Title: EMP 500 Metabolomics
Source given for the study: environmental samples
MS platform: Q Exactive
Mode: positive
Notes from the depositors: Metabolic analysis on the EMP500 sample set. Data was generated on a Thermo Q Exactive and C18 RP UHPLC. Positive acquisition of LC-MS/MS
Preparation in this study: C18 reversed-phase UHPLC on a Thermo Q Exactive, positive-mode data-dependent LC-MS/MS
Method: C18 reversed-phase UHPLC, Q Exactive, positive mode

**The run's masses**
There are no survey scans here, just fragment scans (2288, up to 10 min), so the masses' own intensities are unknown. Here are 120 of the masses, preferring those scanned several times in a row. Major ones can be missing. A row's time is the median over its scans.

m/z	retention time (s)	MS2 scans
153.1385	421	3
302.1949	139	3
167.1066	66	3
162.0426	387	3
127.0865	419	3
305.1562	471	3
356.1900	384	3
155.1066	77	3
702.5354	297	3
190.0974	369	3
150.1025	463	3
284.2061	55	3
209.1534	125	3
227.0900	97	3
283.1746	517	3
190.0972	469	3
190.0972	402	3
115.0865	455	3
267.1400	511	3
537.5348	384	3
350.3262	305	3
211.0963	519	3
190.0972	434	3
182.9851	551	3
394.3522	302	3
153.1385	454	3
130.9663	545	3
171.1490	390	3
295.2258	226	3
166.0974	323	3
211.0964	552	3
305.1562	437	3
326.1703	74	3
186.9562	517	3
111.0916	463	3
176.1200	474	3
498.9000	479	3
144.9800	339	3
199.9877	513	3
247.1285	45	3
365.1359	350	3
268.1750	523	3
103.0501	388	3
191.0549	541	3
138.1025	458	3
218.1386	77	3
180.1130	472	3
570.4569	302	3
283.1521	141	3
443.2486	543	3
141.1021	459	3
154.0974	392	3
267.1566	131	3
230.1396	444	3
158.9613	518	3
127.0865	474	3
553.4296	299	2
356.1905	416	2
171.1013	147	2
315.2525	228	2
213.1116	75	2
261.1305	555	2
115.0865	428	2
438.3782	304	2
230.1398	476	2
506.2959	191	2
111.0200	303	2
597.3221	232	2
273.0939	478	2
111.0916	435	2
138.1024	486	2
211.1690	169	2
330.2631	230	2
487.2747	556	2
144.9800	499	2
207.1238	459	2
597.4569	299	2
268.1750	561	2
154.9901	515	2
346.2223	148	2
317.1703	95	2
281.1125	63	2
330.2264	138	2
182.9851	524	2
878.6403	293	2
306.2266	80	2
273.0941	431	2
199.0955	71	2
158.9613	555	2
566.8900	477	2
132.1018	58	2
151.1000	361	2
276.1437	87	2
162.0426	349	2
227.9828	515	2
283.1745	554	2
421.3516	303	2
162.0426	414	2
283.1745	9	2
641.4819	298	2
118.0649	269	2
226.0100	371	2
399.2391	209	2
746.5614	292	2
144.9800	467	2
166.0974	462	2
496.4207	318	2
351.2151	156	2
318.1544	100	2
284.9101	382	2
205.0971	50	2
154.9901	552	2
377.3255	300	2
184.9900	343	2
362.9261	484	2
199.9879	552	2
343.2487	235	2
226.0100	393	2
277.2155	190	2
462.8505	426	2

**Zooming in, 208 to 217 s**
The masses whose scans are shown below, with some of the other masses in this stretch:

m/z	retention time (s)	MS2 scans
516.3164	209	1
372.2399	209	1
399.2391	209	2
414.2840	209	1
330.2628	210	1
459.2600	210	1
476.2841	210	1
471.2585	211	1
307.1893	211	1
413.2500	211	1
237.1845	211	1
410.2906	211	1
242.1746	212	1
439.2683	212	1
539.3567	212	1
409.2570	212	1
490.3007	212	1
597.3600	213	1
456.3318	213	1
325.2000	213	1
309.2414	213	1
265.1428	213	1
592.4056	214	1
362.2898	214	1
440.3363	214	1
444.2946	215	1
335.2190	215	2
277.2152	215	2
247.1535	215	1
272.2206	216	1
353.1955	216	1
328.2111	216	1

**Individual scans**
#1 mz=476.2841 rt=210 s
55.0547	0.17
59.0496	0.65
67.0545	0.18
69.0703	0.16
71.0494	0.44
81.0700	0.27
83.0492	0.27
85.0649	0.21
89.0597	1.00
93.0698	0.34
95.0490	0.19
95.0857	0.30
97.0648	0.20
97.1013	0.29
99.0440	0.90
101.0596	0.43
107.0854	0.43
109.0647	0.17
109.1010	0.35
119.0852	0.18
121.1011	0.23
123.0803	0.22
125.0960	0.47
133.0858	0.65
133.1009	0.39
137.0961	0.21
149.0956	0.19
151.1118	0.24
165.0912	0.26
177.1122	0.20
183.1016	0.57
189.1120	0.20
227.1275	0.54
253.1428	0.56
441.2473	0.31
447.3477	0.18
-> Ion C23H42NO9+, likely [M+NH4]+ of C23H38O9; structure open.
Fragment ions: 441.2473 = C23H37O8+; 253.1428 = C14H21O4+; 227.1275 = C12H19O4+; 189.1120 = C9H17O4+; 183.1016 = C10H15O3+; 177.1122 = C8H17O4+; 165.0912 = C10H13O2+; 151.1118 = C10H15O+; 149.0956 = C10H13O+; 137.0961 = C9H13O+; 133.1009 = C10H13+; 133.0858 = C6H13O3+; 125.0960 = C8H13O+; 123.0803 = C8H11O+; 121.1011 = C9H13+; 119.0852 = C9H11+; 109.1010 = C8H13+; 109.0647 = C7H9O+; 107.0854 = C8H11+; 101.0596 = C5H9O2+; 99.0440 = C5H7O2+; 97.1013 = C7H13+; 97.0648 = C6H9O+; 95.0857 = C7H11+; 95.0490 = C6H7O+; 93.0698 = C7H9+; 89.0597 = C4H9O2+; 85.0649 = C5H9O+; 83.0492 = C5H7O+; 81.0700 = C6H9+; 71.0494 = C4H7O+; 69.0703 = C5H9+; 67.0545 = C5H7+; 59.0496 = C3H7O+; 55.0547 = C4H7+

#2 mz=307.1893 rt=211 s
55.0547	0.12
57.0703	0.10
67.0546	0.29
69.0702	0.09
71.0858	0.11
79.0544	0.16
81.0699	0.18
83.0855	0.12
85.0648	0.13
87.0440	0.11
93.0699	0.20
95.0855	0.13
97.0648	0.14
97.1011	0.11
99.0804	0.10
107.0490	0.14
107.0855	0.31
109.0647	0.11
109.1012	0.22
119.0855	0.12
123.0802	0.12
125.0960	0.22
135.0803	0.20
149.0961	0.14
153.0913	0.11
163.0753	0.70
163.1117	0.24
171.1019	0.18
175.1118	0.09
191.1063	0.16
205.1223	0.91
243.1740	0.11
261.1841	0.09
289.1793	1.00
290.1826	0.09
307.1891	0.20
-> The ion is C18H27O4+.
Fragment ions: 307.1891 = C18H27O4+ precursor; 289.1793 = C18H25O3+; 261.1841 = C17H25O2+; 243.1740 = C17H23O+; 205.1223 = C13H17O2+; 191.1063 = C12H15O2+; 175.1118 = C12H15O+; 171.1019 = C9H15O3+; 163.1117 = C11H15O+; 163.0753 = C10H11O2+; 153.0913 = C9H13O2+; 149.0961 = C10H13O+; 135.0803 = C9H11O+; 125.0960 = C8H13O+; 123.0802 = C8H11O+; 119.0855 = C9H11+; 109.1012 = C8H13+; 109.0647 = C7H9O+; 107.0855 = C8H11+; 107.0490 = C7H7O+; 99.0804 = C6H11O+; 97.1011 = C7H13+; 97.0648 = C6H9O+; 95.0855 = C7H11+; 93.0699 = C7H9+; 87.0440 = C4H7O2+; 85.0648 = C5H9O+; 83.0855 = C6H11+; 81.0699 = C6H9+; 79.0544 = C6H7+; 71.0858 = C5H11+; 69.0702 = C5H9+; 67.0546 = C5H7+; 57.0703 = C4H9+; 55.0547 = C4H7+

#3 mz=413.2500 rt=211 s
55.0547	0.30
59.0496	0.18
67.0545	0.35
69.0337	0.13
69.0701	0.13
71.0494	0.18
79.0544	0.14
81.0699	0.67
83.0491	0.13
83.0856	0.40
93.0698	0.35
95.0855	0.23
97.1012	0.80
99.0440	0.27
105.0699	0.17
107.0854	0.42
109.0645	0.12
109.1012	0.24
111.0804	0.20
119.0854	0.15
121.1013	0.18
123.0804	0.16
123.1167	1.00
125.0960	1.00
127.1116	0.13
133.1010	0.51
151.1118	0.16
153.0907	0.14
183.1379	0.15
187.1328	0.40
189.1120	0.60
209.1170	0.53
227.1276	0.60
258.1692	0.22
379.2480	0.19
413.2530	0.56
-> Small ions: 151.1118 C10H15O+, 133.1010 C10H13+, 127.1116 C8H15O+, 125.0960 C8H13O+, 123.1167 C9H15+, 123.0804 C8H11O+, 121.1013 C9H13+, 119.0854 C9H11+, 111.0804 C7H11O+, 109.1012 C8H13+, 109.0645 C7H9O+, 107.0854 C8H11+, 105.0699 C8H9+, 99.0440 C5H7O2+, 97.1012 C7H13+, 95.0855 C7H11+, 93.0698 C7H9+, 83.0856 C6H11+, 83.0491 C5H7O+, 81.0699 C6H9+, 79.0544 C6H7+, 71.0494 C4H7O+, 69.0701 C5H9+, 69.0337 C4H5O+, 67.0545 C5H7+, 59.0496 C3H7O+, 55.0547 C4H7+.

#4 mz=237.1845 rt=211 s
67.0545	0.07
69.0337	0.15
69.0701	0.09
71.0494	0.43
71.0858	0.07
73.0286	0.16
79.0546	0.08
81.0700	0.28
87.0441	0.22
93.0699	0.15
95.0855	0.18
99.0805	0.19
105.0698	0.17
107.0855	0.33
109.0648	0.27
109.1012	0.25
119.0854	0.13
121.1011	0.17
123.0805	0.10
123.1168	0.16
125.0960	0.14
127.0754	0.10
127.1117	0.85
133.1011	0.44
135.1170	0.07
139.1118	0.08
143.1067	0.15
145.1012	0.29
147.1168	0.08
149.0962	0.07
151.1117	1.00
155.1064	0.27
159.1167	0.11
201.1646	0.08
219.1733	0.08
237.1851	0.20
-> The ion is C15H25O2+.
Fragment ions: 237.1851 = C15H25O2+ precursor; 219.1733 = C15H23O+; 201.1646 = C15H21+; 159.1167 = C12H15+; 155.1064 = C9H15O2+; 151.1117 = C10H15O+; 149.0962 = C10H13O+; 147.1168 = C11H15+; 143.1067 = C8H15O2+; 139.1118 = C9H15O+; 135.1170 = C10H15+; 133.1011 = C10H13+; 127.1117 = C8H15O+; 127.0754 = C7H11O2+; 125.0960 = C8H13O+; 123.1168 = C9H15+; 123.0805 = C8H11O+; 121.1011 = C9H13+; 119.0854 = C9H11+; 109.1012 = C8H13+; 109.0648 = C7H9O+; 107.0855 = C8H11+; 105.0698 = C8H9+; 99.0805 = C6H11O+; 95.0855 = C7H11+; 93.0699 = C7H9+; 87.0441 = C4H7O2+; 81.0700 = C6H9+; 79.0546 = C6H7+; 73.0286 = C3H5O2+; 71.0858 = C5H11+; 71.0494 = C4H7O+; 69.0701 = C5H9+; 69.0337 = C4H5O+; 67.0545 = C5H7+

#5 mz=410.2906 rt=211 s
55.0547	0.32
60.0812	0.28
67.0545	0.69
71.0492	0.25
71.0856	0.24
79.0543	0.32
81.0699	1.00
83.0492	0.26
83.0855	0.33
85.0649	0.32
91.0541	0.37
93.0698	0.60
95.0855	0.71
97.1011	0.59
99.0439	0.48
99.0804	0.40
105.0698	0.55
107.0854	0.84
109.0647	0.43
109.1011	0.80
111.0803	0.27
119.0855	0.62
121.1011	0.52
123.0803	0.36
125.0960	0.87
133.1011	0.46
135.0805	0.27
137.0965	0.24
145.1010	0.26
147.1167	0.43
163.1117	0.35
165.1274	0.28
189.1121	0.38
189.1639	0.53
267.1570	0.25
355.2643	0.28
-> Tentative formulas, best first: C23H40NO5+, score 0.63. If C23H40NO5+: assigned product ions: 189.1639 C14H21+, 189.1121 C9H17O4+, 165.1274 C11H17O+, 163.1117 C11H15O+, 147.1167 C11H15+, 145.1010 C11H13+, 137.0965 C9H13O+, 135.0805 C9H11O+, 133.1011 C10H13+, 125.0960 C8H13O+, 123.0803 C8H11O+, 121.1011 C9H13+, 119.0855 C9H11+, 111.0803 C7H11O+, 109.1011 C8H13+, 109.0647 C7H9O+, 107.0854 C8H11+, 105.0698 C8H9+, 99.0804 C6H11O+, 99.0439 C5H7O2+, 97.1011 C7H13+, 95.0855 C7H11+, 93.0698 C7H9+, 91.0541 C7H7+, 85.0649 C5H9O+, 83.0855 C6H11+, 83.0492 C5H7O+, 81.0699 C6H9+, 79.0543 C6H7+, 71.0856 C5H11+, 71.0492 C4H7O+, 67.0545 C5H7+, 55.0547 C4H7+.

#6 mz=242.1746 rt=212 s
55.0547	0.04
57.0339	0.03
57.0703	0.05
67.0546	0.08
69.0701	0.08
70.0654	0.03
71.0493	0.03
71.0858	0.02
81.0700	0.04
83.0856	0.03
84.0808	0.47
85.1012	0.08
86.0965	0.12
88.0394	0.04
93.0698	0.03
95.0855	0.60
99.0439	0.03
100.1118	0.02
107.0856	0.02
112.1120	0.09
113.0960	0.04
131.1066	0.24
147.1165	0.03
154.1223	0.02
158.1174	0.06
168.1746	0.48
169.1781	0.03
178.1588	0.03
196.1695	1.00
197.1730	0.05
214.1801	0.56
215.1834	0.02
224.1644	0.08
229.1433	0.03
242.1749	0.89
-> The ion is C13H24NO3+.
Fragment ions: 242.1749 = C13H24NO3+ precursor; 224.1644 = C13H22NO2+; 214.1801 = C12H24NO2+; 196.1695 = C12H22NO+; 168.1746 = C11H22N+; 158.1174 = C8H16NO2+; 131.1066 = C7H15O2+; 113.0960 = C7H13O+; 112.1120 = C7H14N+; 95.0855 = C7H11+; 88.0394 = C3H6NO2+; 86.0965 = C5H12N+; 85.1012 = C6H13+; 84.0808 = C5H10N+; 69.0701 = C5H9+; 67.0546 = C5H7+; 57.0703 = C4H9+; 55.0547 = C4H7+

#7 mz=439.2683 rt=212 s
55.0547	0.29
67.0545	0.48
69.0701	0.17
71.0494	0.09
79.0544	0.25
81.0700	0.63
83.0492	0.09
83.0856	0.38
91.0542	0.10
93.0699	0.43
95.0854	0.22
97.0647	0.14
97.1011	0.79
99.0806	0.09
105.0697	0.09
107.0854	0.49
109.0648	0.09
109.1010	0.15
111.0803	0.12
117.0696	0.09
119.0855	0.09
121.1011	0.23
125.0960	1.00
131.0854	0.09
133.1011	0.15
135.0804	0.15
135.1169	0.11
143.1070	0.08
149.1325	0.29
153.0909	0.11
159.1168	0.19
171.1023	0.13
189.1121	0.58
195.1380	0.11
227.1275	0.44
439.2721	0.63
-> Tentative formulas, best first: C24H39O7+, score 0.85. If C24H39O7+: fragments: 227.1275 C12H19O4+, 195.1380 C12H19O2+, 189.1121 C9H17O4+, 171.1023 C9H15O3+, 159.1168 C12H15+, 153.0909 C9H13O2+, 149.1325 C11H17+, 143.1070 C8H15O2+, 135.1169 C10H15+, 135.0804 C9H11O+, 133.1011 C10H13+, 131.0854 C10H11+, 125.0960 C8H13O+, 121.1011 C9H13+, 119.0855 C9H11+, 117.0696 C9H9+, 111.0803 C7H11O+, 109.1010 C8H13+, 109.0648 C7H9O+, 107.0854 C8H11+, 105.0697 C8H9+, 99.0806 C6H11O+, 97.1011 C7H13+, 97.0647 C6H9O+, 95.0854 C7H11+, 93.0699 C7H9+, 91.0542 C7H7+, 83.0856 C6H11+, 83.0492 C5H7O+, 81.0700 C6H9+, 79.0544 C6H7+, 71.0494 C4H7O+, 69.0701 C5H9+, 67.0545 C5H7+, 55.0547 C4H7+.

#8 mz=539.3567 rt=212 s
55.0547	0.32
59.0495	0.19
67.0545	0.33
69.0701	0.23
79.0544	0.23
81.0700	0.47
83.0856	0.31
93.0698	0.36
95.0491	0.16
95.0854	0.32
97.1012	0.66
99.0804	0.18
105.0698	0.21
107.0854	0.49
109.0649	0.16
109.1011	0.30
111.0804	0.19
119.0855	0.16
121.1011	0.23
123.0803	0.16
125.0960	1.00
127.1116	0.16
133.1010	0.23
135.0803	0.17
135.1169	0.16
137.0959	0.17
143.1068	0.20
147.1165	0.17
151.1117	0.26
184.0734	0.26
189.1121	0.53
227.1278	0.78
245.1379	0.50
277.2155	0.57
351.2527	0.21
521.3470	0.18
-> Best ion formula, uncertain: C30H51O8+.
Fragment ions: 521.3470 = C30H49O7+; 351.2527 = C21H35O4+; 277.2155 = C18H29O2+; 245.1379 = C12H21O5+; 227.1278 = C12H19O4+; 189.1121 = C9H17O4+; 151.1117 = C10H15O+; 147.1165 = C11H15+; 143.1068 = C8H15O2+; 137.0959 = C9H13O+; 135.1169 = C10H15+; 135.0803 = C9H11O+; 133.1010 = C10H13+; 127.1116 = C8H15O+; 125.0960 = C8H13O+; 123.0803 = C8H11O+; 121.1011 = C9H13+; 119.0855 = C9H11+; 111.0804 = C7H11O+; 109.1011 = C8H13+; 109.0649 = C7H9O+; 107.0854 = C8H11+; 105.0698 = C8H9+; 99.0804 = C6H11O+; 97.1012 = C7H13+; 95.0854 = C7H11+; 95.0491 = C6H7O+; 93.0698 = C7H9+; 83.0856 = C6H11+; 81.0700 = C6H9+; 79.0544 = C6H7+; 69.0701 = C5H9+; 67.0545 = C5H7+; 59.0495 = C3H7O+; 55.0547 = C4H7+

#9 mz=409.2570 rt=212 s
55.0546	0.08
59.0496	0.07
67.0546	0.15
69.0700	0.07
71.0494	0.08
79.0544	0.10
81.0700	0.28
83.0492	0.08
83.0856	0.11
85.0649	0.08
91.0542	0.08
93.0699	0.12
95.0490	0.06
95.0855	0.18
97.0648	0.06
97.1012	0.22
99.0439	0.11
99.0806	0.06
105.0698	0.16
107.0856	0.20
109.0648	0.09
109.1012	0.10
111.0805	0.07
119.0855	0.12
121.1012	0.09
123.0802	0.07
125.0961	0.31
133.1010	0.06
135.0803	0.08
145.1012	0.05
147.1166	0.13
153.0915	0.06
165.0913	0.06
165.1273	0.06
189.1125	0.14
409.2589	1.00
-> Tentative formulas, best first: C23H37O6+, score 0.62. If C23H37O6+: fragments: 189.1125 C9H17O4+, 165.1273 C11H17O+, 165.0913 C10H13O2+, 153.0915 C9H13O2+, 147.1166 C11H15+, 145.1012 C11H13+, 135.0803 C9H11O+, 133.1010 C10H13+, 125.0961 C8H13O+, 123.0802 C8H11O+, 121.1012 C9H13+, 119.0855 C9H11+, 111.0805 C7H11O+, 109.1012 C8H13+, 109.0648 C7H9O+, 107.0856 C8H11+, 105.0698 C8H9+, 99.0806 C6H11O+, 99.0439 C5H7O2+, 97.1012 C7H13+, 97.0648 C6H9O+, 95.0855 C7H11+, 95.0490 C6H7O+, 93.0699 C7H9+, 91.0542 C7H7+, 85.0649 C5H9O+, 83.0856 C6H11+, 83.0492 C5H7O+, 81.0700 C6H9+, 79.0544 C6H7+, 71.0494 C4H7O+, 69.0700 C5H9+, 67.0546 C5H7+, 59.0496 C3H7O+, 55.0546 C4H7+.

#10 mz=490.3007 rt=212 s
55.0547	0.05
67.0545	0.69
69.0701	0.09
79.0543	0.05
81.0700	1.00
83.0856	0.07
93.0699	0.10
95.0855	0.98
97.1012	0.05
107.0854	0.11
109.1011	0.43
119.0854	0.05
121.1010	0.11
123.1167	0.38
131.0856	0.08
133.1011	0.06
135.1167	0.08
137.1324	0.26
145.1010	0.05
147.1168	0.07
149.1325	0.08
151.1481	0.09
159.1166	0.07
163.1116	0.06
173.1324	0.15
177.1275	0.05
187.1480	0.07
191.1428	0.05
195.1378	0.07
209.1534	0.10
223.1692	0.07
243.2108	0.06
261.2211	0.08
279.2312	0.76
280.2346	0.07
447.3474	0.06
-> Ion C24H44NO9+, likely [M+NH4]+ of C24H40O9; structure open.
Fragment ions: 279.2312 = C18H31O2+; 261.2211 = C18H29O+; 243.2108 = C18H27+; 223.1692 = C14H23O2+; 209.1534 = C13H21O2+; 195.1378 = C12H19O2+; 191.1428 = C13H19O+; 187.1480 = C14H19+; 177.1275 = C12H17O+; 173.1324 = C13H17+; 163.1116 = C11H15O+; 159.1166 = C12H15+; 151.1481 = C11H19+; 149.1325 = C11H17+; 147.1168 = C11H15+; 145.1010 = C11H13+; 137.1324 = C10H17+; 135.1167 = C10H15+; 133.1011 = C10H13+; 131.0856 = C10H11+; 123.1167 = C9H15+; 121.1010 = C9H13+; 119.0854 = C9H11+; 109.1011 = C8H13+; 107.0854 = C8H11+; 97.1012 = C7H13+; 95.0855 = C7H11+; 93.0699 = C7H9+; 83.0856 = C6H11+; 81.0700 = C6H9+; 79.0543 = C6H7+; 69.0701 = C5H9+; 67.0545 = C5H7+; 55.0547 = C4H7+

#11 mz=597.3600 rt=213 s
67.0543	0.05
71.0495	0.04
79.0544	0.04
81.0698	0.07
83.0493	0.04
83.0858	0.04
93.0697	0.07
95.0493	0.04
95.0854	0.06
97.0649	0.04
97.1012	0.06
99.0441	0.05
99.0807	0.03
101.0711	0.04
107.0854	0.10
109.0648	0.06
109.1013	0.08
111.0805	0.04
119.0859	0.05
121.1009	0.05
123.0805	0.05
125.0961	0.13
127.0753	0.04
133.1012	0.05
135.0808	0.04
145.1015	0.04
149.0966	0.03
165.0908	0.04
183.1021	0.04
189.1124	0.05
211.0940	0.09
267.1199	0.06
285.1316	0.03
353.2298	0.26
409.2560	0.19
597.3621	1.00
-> Tentative formulas, best first: C28H49N6O8+, score 0.50; C36H53O5S+, score 0.25. If right, neutral C28H48N6O8, [M+H]+. If C28H49N6O8+: assigned ions: 353.2298 C16H29N6O3+, 267.1199 C10H15N6O3+, 211.0940 C7H11N6O2+, 189.1124 C9H17O4+, 183.1021 C10H15O3+, 165.0908 C10H13O2+, 149.0966 C10H13O+, 145.1015 C11H13+, 135.0808 C9H11O+, 133.1012 C10H13+, 127.0753 C7H11O2+, 125.0961 C8H13O+, 123.0805 C8H11O+, 121.1009 C9H13+, 119.0859 C9H11+, 111.0805 C7H11O+, 109.1013 C8H13+, 109.0648 C7H9O+, 107.0854 C8H11+, 101.0711 C4H9N2O+, 99.0807 C6H11O+, 99.0441 C5H7O2+, 97.1012 C7H13+, 97.0649 C6H9O+, 95.0854 C7H11+, 95.0493 C6H7O+, 93.0697 C7H9+, 83.0858 C6H11+, 83.0493 C5H7O+, 81.0698 C6H9+, 79.0544 C6H7+, 71.0495 C4H7O+, 67.0543 C5H7+.

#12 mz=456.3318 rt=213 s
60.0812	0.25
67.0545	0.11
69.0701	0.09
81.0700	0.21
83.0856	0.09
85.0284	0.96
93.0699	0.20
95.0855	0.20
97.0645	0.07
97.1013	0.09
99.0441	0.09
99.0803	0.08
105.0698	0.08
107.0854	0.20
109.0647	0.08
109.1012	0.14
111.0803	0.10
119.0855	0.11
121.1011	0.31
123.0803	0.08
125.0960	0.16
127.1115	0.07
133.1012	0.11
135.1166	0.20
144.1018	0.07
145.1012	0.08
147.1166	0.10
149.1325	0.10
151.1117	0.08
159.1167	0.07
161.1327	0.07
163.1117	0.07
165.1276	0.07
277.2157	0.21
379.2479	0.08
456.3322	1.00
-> Lipid: CAR 18:2;O2 (C25H45NO6, [M+H]+).
Fragment ions: 456.3322 = C25H46NO6+ precursor; 379.2479 = C22H35O5+; 277.2157 = C18H29O2+; 165.1276 = C11H17O+; 163.1117 = C11H15O+; 161.1327 = C12H17+; 159.1167 = C12H15+; 151.1117 = C10H15O+; 149.1325 = C11H17+; 147.1166 = C11H15+; 145.1012 = C11H13+; 144.1018 = C7H14NO2+; 135.1166 = C10H15+; 133.1012 = C10H13+; 127.1115 = C8H15O+; 125.0960 = C8H13O+; 123.0803 = C8H11O+; 121.1011 = C9H13+; 119.0855 = C9H11+; 111.0803 = C7H11O+; 109.1012 = C8H13+; 109.0647 = C7H9O+; 107.0854 = C8H11+; 105.0698 = C8H9+; 99.0803 = C6H11O+; 99.0441 = C5H7O2+; 97.1013 = C7H13+; 97.0645 = C6H9O+; 95.0855 = C7H11+; 93.0699 = C7H9+; 85.0284 = C4H5O2+; 83.0856 = C6H11+; 81.0700 = C6H9+; 69.0701 = C5H9+; 67.0545 = C5H7+; 60.0812 = C3H10N+

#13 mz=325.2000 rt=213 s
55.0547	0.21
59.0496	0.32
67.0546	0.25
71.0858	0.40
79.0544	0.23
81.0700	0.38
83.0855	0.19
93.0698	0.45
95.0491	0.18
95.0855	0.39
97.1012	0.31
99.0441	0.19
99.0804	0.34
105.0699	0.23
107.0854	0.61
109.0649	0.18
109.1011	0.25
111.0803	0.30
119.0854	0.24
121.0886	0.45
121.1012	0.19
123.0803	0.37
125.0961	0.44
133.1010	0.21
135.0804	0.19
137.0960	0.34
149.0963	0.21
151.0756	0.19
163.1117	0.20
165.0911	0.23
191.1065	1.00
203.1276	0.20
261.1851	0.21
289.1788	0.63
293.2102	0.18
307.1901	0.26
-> A weak lead: FA 18:4;O3, C18H28O5, [M+H]+.
Fragment ions: 307.1901 = C18H27O4+; 289.1788 = C18H25O3+; 261.1851 = C17H25O2+; 203.1276 = C10H19O4+; 191.1065 = C12H15O2+; 165.0911 = C10H13O2+; 163.1117 = C11H15O+; 151.0756 = C9H11O2+; 149.0963 = C10H13O+; 137.0960 = C9H13O+; 135.0804 = C9H11O+; 133.1010 = C10H13+; 125.0961 = C8H13O+; 123.0803 = C8H11O+; 121.1012 = C9H13+; 119.0854 = C9H11+; 111.0803 = C7H11O+; 109.1011 = C8H13+; 109.0649 = C7H9O+; 107.0854 = C8H11+; 105.0699 = C8H9+; 99.0804 = C6H11O+; 99.0441 = C5H7O2+; 97.1012 = C7H13+; 95.0855 = C7H11+; 95.0491 = C6H7O+; 93.0698 = C7H9+; 83.0855 = C6H11+; 81.0700 = C6H9+; 79.0544 = C6H7+; 71.0858 = C5H11+; 67.0546 = C5H7+; 59.0496 = C3H7O+; 55.0547 = C4H7+

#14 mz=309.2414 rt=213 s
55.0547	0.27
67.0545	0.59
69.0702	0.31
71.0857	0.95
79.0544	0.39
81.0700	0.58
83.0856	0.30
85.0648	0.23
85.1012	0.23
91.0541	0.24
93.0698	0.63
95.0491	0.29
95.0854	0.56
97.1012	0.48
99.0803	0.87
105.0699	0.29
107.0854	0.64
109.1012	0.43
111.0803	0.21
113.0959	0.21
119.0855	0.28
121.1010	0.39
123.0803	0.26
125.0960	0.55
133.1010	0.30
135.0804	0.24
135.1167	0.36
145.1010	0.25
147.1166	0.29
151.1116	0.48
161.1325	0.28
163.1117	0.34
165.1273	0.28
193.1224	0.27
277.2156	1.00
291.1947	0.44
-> The ion is C19H33O3+.
Fragment ions: 277.2156 = C18H29O2+; 193.1224 = C12H17O2+; 165.1273 = C11H17O+; 163.1117 = C11H15O+; 161.1325 = C12H17+; 151.1116 = C10H15O+; 147.1166 = C11H15+; 145.1010 = C11H13+; 135.1167 = C10H15+; 135.0804 = C9H11O+; 133.1010 = C10H13+; 125.0960 = C8H13O+; 123.0803 = C8H11O+; 121.1010 = C9H13+; 119.0855 = C9H11+; 113.0959 = C7H13O+; 111.0803 = C7H11O+; 109.1012 = C8H13+; 107.0854 = C8H11+; 105.0699 = C8H9+; 99.0803 = C6H11O+; 97.1012 = C7H13+; 95.0854 = C7H11+; 95.0491 = C6H7O+; 93.0698 = C7H9+; 91.0541 = C7H7+; 85.1012 = C6H13+; 85.0648 = C5H9O+; 83.0856 = C6H11+; 81.0700 = C6H9+; 79.0544 = C6H7+; 71.0857 = C5H11+; 69.0702 = C5H9+; 67.0545 = C5H7+; 55.0547 = C4H7+

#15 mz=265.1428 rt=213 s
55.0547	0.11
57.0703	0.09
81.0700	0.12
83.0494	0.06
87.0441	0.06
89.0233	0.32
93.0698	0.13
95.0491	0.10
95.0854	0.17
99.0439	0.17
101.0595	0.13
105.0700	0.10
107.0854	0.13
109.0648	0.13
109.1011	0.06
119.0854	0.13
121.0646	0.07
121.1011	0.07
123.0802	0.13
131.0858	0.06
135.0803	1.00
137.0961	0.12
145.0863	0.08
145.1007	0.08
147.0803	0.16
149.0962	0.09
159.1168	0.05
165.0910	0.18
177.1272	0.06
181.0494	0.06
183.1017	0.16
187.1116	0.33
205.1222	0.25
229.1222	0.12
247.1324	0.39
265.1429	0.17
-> The ion is C15H21O4+.
Fragment ions: 265.1429 = C15H21O4+ precursor; 247.1324 = C15H19O3+; 229.1222 = C15H17O2+; 205.1222 = C13H17O2+; 187.1116 = C13H15O+; 183.1017 = C10H15O3+; 181.0494 = C9H9O4+; 177.1272 = C12H17O+; 165.0910 = C10H13O2+; 159.1168 = C12H15+; 149.0962 = C10H13O+; 147.0803 = C10H11O+; 145.1007 = C11H13+; 145.0863 = C7H13O3+; 137.0961 = C9H13O+; 135.0803 = C9H11O+; 131.0858 = C10H11+; 123.0802 = C8H11O+; 121.1011 = C9H13+; 121.0646 = C8H9O+; 119.0854 = C9H11+; 109.1011 = C8H13+; 109.0648 = C7H9O+; 107.0854 = C8H11+; 105.0700 = C8H9+; 101.0595 = C5H9O2+; 99.0439 = C5H7O2+; 95.0854 = C7H11+; 95.0491 = C6H7O+; 93.0698 = C7H9+; 89.0233 = C3H5O3+; 87.0441 = C4H7O2+; 83.0494 = C5H7O+; 81.0700 = C6H9+; 57.0703 = C4H9+; 55.0547 = C4H7+

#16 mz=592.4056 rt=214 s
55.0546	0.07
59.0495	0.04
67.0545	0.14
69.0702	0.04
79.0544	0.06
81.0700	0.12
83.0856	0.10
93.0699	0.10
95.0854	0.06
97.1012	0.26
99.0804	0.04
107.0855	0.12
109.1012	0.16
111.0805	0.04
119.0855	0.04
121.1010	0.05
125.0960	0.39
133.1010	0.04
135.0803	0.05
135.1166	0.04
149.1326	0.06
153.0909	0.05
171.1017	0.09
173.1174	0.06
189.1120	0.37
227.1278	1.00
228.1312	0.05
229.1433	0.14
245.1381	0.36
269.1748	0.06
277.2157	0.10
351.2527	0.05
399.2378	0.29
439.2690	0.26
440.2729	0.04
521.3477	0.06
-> Small ions: 173.1174 C9H17O3+, 171.1017 C9H15O3+, 149.1326 C11H17+, 125.0960 C8H13O+, 121.1010 C9H13+, 109.1012 C8H13+, 107.0855 C8H11+, 97.1012 C7H13+, 95.0854 C7H11+, 93.0699 C7H9+, 83.0856 C6H11+, 81.0700 C6H9+, 79.0544 C6H7+, 67.0545 C5H7+, 55.0546 C4H7+.

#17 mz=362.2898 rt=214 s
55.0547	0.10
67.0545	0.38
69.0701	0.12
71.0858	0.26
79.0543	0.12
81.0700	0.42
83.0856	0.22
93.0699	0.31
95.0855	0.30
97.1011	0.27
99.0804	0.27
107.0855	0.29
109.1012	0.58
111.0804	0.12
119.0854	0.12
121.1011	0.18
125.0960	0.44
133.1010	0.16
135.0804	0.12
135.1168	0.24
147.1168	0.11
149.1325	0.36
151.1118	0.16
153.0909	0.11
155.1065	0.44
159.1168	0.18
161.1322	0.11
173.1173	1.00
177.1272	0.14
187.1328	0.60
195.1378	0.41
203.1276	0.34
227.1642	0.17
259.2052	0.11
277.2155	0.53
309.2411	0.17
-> Ion C19H40NO5+, likely [M+NH4]+ of C19H36O5; structure open. Class: Fatty Acyls.
Fragment ions: 309.2411 = C19H33O3+; 277.2155 = C18H29O2+; 259.2052 = C18H27O+; 203.1276 = C10H19O4+; 195.1378 = C12H19O2+; 187.1328 = C10H19O3+; 177.1272 = C12H17O+; 173.1173 = C9H17O3+; 161.1322 = C12H17+; 159.1168 = C12H15+; 155.1065 = C9H15O2+; 153.0909 = C9H13O2+; 151.1118 = C10H15O+; 149.1325 = C11H17+; 147.1168 = C11H15+; 135.1168 = C10H15+; 135.0804 = C9H11O+; 133.1010 = C10H13+; 125.0960 = C8H13O+; 121.1011 = C9H13+; 119.0854 = C9H11+; 111.0804 = C7H11O+; 109.1012 = C8H13+; 107.0855 = C8H11+; 99.0804 = C6H11O+; 97.1011 = C7H13+; 95.0855 = C7H11+; 93.0699 = C7H9+; 83.0856 = C6H11+; 81.0700 = C6H9+; 79.0543 = C6H7+; 71.0858 = C5H11+; 69.0701 = C5H9+; 67.0545 = C5H7+; 55.0547 = C4H7+

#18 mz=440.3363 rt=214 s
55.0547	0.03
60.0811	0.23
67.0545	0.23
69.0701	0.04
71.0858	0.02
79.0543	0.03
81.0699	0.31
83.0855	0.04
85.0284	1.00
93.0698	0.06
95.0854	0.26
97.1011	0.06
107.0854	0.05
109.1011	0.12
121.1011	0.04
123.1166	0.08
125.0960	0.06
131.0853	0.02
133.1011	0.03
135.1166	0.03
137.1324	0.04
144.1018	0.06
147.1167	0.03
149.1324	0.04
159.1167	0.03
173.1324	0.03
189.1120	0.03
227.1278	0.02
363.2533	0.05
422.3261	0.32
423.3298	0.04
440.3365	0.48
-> Lipid: CAR 18:2;O (C25H45NO5, [M+H]+).
Fragment ions: 440.3365 = C25H46NO5+ precursor; 422.3261 = C25H44NO4+; 363.2533 = C22H35O4+; 144.1018 = C7H14NO2+; 137.1324 = C10H17+; 125.0960 = C8H13O+; 123.1166 = C9H15+; 109.1011 = C8H13+; 107.0854 = C8H11+; 97.1011 = C7H13+; 95.0854 = C7H11+; 93.0698 = C7H9+; 85.0284 = C4H5O2+; 83.0855 = C6H11+; 81.0699 = C6H9+; 67.0545 = C5H7+; 60.0811 = C3H10N+

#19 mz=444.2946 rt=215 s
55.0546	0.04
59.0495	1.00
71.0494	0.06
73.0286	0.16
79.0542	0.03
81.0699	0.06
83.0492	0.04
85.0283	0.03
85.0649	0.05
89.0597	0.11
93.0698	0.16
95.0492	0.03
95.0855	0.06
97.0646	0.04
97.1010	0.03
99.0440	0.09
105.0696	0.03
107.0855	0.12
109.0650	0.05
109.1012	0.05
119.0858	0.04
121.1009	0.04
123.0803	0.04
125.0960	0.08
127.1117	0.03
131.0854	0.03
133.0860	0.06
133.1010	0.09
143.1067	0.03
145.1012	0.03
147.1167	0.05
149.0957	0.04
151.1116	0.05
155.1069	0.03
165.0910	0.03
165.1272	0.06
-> Ion C23H42NO7+, likely [M+NH4]+ of C23H38O7; structure open.
Fragment ions: 165.1272 = C11H17O+; 151.1116 = C10H15O+; 147.1167 = C11H15+; 133.1010 = C10H13+; 133.0860 = C6H13O3+; 125.0960 = C8H13O+; 123.0803 = C8H11O+; 121.1009 = C9H13+; 109.1012 = C8H13+; 109.0650 = C7H9O+; 107.0855 = C8H11+; 99.0440 = C5H7O2+; 95.0855 = C7H11+; 93.0698 = C7H9+; 89.0597 = C4H9O2+; 85.0649 = C5H9O+; 83.0492 = C5H7O+; 81.0699 = C6H9+; 73.0286 = C3H5O2+; 71.0494 = C4H7O+; 59.0495 = C3H7O+

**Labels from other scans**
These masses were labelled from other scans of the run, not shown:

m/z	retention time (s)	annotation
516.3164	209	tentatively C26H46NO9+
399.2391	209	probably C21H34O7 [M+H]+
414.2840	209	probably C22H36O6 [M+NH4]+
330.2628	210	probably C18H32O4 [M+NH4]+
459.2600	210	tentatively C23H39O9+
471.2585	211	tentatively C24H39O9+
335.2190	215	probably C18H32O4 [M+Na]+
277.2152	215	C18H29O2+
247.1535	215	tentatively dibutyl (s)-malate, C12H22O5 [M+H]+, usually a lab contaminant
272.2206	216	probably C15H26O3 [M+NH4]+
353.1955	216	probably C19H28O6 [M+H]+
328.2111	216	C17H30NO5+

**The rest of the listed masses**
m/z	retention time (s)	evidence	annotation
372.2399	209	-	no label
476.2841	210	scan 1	probably C23H38O9 [M+NH4]+
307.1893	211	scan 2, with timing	probably [M+H-H2O]+ of the molecule that gives 325.2000 (tentatively FA 18:4;O3)
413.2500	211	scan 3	no label
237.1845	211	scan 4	C15H25O2+
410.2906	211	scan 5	no label
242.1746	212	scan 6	C13H24NO3+
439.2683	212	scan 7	no label
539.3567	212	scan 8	tentatively C30H51O8+
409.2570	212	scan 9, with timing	probably [M+H-H2O]+ of the molecule that gives 444.2946 (C23H38O7)
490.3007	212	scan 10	probably C24H40O9 [M+NH4]+
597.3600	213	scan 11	no label
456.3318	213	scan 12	CAR 18:2;O2, C25H45NO6 [M+H]+
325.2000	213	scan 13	tentatively FA 18:4;O3, C18H28O5 [M+H]+
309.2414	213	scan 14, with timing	probably [M+H-2H2O]+ of the molecule that gives 362.2898 (C19H36O5)
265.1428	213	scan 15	C15H21O4+
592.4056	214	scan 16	no label
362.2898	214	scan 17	probably C19H36O5 [M+NH4]+
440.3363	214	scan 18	CAR 18:2;O, C25H45NO5 [M+H]+
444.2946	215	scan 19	probably C23H38O7 [M+NH4]+

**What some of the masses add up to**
- At 213 s, 2 masses probably come from one molecule, tentatively FA 18:4;O3 (C18H28O5): 325.2000 [M+H]+ and 307.1893 [M+H-H2O]+.
- At 214 s, 2 masses probably come from one molecule, C19H36O5: 362.2898 [M+NH4]+ and 309.2414 [M+H-2H2O]+.
- At 215 s, 2 masses probably come from one molecule, C23H38O7: 444.2946 [M+NH4]+ and 409.2570 [M+H-H2O]+.